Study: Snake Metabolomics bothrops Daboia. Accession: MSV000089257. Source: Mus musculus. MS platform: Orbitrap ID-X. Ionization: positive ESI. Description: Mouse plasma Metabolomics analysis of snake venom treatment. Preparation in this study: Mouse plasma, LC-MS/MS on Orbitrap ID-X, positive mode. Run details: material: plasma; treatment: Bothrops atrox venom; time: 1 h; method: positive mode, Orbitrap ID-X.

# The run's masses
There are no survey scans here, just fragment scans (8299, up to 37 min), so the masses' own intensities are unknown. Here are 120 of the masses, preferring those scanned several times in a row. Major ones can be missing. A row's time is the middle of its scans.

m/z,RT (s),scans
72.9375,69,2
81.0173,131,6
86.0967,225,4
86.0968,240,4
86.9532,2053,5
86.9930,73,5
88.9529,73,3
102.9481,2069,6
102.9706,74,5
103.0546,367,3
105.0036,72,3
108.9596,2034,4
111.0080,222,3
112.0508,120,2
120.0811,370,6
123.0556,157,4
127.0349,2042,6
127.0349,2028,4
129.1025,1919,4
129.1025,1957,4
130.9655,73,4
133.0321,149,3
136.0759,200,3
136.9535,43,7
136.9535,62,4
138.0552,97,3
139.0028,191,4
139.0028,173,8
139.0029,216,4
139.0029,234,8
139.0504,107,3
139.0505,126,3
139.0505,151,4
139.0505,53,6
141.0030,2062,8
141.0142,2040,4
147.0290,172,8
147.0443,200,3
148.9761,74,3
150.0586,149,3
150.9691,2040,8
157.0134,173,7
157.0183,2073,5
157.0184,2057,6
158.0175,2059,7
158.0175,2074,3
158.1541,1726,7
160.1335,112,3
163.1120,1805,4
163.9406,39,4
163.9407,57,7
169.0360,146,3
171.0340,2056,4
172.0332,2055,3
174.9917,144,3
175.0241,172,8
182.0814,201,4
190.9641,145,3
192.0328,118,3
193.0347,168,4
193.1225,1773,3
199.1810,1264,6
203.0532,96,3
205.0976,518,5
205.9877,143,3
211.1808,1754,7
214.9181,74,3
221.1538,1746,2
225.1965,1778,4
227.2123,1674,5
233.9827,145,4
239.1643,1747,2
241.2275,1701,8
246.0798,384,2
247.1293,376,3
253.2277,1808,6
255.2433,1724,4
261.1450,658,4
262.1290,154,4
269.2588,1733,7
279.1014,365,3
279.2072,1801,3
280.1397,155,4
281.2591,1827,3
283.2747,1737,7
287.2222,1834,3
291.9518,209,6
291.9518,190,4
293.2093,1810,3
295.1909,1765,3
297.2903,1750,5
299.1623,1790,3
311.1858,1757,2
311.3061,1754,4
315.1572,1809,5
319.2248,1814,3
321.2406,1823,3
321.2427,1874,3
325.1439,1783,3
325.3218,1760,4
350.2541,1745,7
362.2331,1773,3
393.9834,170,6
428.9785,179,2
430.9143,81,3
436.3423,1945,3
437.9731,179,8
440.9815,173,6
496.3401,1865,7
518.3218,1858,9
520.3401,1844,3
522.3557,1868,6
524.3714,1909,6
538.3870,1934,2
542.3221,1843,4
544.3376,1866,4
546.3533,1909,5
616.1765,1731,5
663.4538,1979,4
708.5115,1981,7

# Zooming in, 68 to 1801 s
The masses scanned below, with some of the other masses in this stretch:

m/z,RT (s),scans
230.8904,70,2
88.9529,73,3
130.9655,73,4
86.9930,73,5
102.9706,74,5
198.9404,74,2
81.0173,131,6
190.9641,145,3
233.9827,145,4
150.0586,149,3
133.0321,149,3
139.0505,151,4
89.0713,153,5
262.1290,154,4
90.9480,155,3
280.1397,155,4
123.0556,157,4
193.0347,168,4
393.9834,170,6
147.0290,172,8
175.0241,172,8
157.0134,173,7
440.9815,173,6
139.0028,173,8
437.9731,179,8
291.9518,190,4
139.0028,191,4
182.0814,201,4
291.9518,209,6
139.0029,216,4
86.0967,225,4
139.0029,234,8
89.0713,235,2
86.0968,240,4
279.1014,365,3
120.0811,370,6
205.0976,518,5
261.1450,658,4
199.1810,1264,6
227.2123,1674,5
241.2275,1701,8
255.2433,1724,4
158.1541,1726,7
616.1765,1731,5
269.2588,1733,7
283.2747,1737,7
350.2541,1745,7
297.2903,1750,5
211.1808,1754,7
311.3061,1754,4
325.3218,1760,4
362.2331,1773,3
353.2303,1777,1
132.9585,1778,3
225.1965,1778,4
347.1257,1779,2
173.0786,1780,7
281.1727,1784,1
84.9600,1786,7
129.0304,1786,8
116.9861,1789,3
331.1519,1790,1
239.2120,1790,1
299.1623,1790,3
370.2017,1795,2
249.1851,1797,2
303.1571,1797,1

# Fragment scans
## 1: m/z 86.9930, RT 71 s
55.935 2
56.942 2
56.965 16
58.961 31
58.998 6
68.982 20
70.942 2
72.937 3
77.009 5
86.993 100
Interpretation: Reads as inorganic or metal-containing ion. (p = 0.80)

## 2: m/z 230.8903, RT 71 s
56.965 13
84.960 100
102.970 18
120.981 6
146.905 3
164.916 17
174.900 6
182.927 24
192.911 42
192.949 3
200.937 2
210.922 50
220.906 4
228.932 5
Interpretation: Reads as inorganic or metal-containing ion. (p = 0.80)

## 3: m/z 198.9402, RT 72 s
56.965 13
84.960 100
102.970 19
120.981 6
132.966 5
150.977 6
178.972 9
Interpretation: Reads as inorganic or metal-containing ion. (p = 0.80)

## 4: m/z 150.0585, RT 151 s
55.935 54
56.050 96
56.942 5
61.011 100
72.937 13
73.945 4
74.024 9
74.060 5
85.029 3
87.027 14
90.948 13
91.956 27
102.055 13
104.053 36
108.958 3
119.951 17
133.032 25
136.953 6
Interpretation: Precursor loses NH3 to 133.032, CH2O2 to 104.053, CH4S to 102.055. Fragment formulas: 61.011 C2H5S+, 56.050 C3H6N+. [M+H]+ of C5H11NO2S, probably Methionine, CSCCC(N)C(=O)O. (p = 0.82). Likely class: Carboxylic acids and derivatives.
Candidates for C5H11NO2S [M+H]+, with the chance of each: Methionine, CSCCC(N)C(=O)O, p=0.82; none of these, p=0.18

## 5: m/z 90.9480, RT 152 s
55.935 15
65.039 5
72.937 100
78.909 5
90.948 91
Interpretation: Reads as inorganic or metal-containing ion. This scan alone may not settle the call. (p = 0.78)

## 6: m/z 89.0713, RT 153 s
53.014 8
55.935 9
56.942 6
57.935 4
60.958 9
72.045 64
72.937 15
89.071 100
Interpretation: Precursor loses NH3 to 72.045. C3H9N2O+; most likely C3H8N2O as [M+H]+. No structure assigned. (p = 0.82).
Candidates for C3H8N2O [M+H]+, with the chance of each: 1,1-Dimethylurea, CN(C)C(N)=O, p=0.15; ethylurea, CCNC(N)=O, p=0.08; alaninamide, CC(N)C(N)=O, p=0.06; beta-alaninamide, NCCC(N)=O, p=0.05; none of these, p=0.66

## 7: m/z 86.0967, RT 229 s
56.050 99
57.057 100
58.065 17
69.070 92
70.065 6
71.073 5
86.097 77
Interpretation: Ion formula C5H12N+; adduct and structure open. (p = 1.00)

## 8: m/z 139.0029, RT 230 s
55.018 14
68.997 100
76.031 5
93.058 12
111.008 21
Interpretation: Ion formula C6H3O4+; adduct and structure open. (p = 0.97).
Candidates for C6H4O5 [M+H-H2O]+, with the chance of each: 4-hydroxy-6-oxopyran-3-carboxylic acid, O=C(O)c1coc(=O)cc1O, p=0.12; 4-hydroxy-6-oxopyran-2-carboxylic acid, O=C(O)c1cc(O)cc(=O)o1, p=0.10; 2-hydroxy-6-oxopyran-4-carboxylic acid, O=C(O)c1cc(O)oc(=O)c1, p=0.08; none of these, p=0.70

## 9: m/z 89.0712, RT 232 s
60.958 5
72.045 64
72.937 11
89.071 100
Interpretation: C3H9N2O+; most likely C3H8N2O as [M+H]+. No structure assigned. (p = 0.96).
Candidates for C3H8N2O [M+H]+, with the chance of each: 1,1-Dimethylurea, CN(C)C(N)=O, p=0.07; beta-alaninamide, NCCC(N)=O, p=0.07; alaninamide, CC(N)C(N)=O, p=0.07; none of these, p=0.79

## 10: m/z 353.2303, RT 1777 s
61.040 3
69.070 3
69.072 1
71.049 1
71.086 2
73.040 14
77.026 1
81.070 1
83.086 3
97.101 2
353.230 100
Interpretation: Unassigned.

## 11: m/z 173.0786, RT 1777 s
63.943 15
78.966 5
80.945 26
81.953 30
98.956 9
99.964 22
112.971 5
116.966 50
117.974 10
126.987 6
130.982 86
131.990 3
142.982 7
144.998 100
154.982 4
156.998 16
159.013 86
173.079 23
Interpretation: Ion formula probably C6H14NaO4+. Much of the strong signal is not assigned to this ion.

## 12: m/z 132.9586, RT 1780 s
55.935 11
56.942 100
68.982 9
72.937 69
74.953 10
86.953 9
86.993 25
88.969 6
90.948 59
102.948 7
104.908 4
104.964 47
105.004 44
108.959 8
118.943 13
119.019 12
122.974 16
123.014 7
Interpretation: Reads as inorganic or metal-containing ion. (p = 0.80)

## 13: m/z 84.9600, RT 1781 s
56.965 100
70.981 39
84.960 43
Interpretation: Likely calcium adduct ion: CaCHO2+. (p = 0.93)

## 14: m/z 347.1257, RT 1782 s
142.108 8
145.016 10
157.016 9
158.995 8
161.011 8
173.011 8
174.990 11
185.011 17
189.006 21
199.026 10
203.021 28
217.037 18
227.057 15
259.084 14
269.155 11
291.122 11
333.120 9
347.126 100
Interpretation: Ion formula C20H20NaO4+; adduct and structure open. Another ion of the same compound would help confirm this.

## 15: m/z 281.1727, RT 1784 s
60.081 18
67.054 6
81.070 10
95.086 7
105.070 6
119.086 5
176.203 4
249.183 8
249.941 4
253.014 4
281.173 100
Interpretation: Ion formula probably C14H26NaO4+. This scan alone may not settle the call.

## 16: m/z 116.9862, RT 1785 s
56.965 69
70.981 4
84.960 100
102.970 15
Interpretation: Reads as inorganic or metal-containing ion. (p = 0.80)

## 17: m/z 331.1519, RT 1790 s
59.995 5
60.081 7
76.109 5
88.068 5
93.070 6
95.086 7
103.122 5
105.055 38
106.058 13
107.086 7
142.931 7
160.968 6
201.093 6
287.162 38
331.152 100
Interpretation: Precursor loses CO2 to 287.162. Ion formula probably C17H24NaO5+. (p = 0.51)

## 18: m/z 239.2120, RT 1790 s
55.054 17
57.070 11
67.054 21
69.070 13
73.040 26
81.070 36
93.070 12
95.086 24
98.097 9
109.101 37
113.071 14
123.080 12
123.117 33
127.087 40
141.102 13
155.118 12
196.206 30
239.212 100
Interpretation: Precursor loses HNCO to 196.206. Formula candidates: C14H27N2O+ 0.69.

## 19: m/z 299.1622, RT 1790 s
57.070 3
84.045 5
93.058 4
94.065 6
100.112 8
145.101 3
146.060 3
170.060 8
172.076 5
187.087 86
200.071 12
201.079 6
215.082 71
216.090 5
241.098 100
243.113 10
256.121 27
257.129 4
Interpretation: Ion formula C17H24NaO3+; adduct and structure open. Another ion of the same compound would help confirm this.

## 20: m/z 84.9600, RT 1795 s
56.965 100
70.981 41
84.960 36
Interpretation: Likely calcium adduct ion: CaCHO2+. (p = 0.93)

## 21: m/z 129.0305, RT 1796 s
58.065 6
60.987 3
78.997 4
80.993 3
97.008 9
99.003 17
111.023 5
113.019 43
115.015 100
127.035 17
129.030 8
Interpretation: Likely magnesium adduct ion: MgC6H5N2+. (p = 0.94)

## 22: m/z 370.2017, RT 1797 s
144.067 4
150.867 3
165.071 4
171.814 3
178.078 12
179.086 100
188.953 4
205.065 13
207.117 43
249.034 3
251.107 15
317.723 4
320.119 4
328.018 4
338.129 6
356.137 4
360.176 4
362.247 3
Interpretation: Formula candidates: C22H28NO4+ 0.77.

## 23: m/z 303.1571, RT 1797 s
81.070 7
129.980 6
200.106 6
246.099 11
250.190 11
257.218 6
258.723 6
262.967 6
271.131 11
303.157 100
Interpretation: Precursor loses CH4O to 271.131. Ion formula probably C16H24NaO4+. This scan alone may not settle the call.

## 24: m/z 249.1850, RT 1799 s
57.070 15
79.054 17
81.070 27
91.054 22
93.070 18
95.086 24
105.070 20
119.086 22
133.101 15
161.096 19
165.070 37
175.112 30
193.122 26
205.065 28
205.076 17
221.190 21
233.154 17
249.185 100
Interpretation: Precursor loses CO to 221.190, C4H8 to 193.122. Ion formula C16H25O2+; adduct and structure open. (p = 0.96)

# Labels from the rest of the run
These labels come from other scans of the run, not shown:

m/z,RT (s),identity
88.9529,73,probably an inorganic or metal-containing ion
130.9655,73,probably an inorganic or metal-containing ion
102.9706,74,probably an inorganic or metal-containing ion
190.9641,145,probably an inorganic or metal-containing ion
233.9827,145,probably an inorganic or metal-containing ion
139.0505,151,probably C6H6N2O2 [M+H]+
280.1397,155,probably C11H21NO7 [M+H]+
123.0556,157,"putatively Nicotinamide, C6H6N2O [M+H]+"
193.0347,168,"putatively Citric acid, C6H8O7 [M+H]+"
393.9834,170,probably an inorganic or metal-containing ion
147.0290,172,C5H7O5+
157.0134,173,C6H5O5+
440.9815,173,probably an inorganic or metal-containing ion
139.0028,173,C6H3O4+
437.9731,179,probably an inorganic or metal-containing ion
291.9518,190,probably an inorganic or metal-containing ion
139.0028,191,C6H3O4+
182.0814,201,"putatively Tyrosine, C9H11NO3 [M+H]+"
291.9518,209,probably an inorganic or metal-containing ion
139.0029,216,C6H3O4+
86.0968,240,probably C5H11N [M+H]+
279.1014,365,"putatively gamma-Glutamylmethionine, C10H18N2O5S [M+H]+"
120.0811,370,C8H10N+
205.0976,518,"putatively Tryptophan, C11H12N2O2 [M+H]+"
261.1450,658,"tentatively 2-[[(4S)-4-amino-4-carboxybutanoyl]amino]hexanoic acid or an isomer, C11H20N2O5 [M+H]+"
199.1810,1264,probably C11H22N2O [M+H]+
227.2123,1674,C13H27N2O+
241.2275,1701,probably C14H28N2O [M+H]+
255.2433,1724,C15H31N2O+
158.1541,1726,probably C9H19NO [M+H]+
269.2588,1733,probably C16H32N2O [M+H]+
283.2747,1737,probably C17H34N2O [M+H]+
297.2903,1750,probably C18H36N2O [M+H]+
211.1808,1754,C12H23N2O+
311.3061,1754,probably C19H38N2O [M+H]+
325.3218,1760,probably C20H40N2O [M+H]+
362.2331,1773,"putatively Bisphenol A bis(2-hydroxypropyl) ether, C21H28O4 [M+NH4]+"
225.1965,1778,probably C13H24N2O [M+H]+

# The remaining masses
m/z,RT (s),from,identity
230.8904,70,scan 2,probably an inorganic or metal-containing ion
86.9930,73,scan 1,probably an inorganic or metal-containing ion
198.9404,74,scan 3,probably an inorganic or metal-containing ion
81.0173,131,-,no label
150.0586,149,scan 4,"likely Methionine, C5H11NO2S [M+H]+"
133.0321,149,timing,probably [M+H-NH3]+ of the molecule that gives 150.0586 (likely Methionine)
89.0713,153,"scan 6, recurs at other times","probably C3H8N2O [M+H]+ (perhaps background, or a peak's tail)"
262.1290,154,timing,probably [M+H-H2O]+ of the molecule that gives 280.1397 (C11H21NO7)
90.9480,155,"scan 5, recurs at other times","probably an inorganic or metal-containing ion (perhaps background, or a peak's tail)"
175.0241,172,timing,probably [M+H-H2O]+ of the molecule that gives 193.0347 (putatively Citric acid)
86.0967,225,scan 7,C5H12N+
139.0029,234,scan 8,C6H3O4+
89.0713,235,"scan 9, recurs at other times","probably C3H8N2O [M+H]+ (perhaps background, or a peak's tail)"
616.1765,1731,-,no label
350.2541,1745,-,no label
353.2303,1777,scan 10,no label
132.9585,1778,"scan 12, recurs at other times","probably an inorganic or metal-containing ion (perhaps background, or a peak's tail)"
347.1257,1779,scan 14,probably C20H20NaO4+
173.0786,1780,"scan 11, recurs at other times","tentatively C6H14NaO4+ (the spectrum may be mixed) (perhaps background, or a peak's tail)"
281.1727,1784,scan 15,tentatively C14H26NaO4+
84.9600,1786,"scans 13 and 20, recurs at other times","probably a calcium adduct ion (perhaps background, or a peak's tail)"
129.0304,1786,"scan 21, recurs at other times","probably a magnesium adduct ion (perhaps background, or a peak's tail)"
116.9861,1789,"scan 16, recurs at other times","probably an inorganic or metal-containing ion (perhaps background, or a peak's tail)"
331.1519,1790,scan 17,tentatively C17H24NaO5+
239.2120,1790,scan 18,no label
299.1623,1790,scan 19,probably C17H24NaO3+
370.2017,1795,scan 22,no label
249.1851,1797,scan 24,C16H25O2+
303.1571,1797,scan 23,tentatively C16H24NaO4+

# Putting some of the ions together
- At 149 s, 2 masses probably come from one molecule, likely Methionine (C5H11NO2S): 150.0586 [M+H]+ and 133.0321 [M+H-NH3]+.
- At 155 s, 2 masses probably come from one molecule, C11H21NO7: 280.1397 [M+H]+ and 262.1290 [M+H-H2O]+.
- At 168 s, 2 masses probably come from one molecule, putatively Citric acid (C6H8O7): 193.0347 [M+H]+ and 175.0241 [M+H-H2O]+.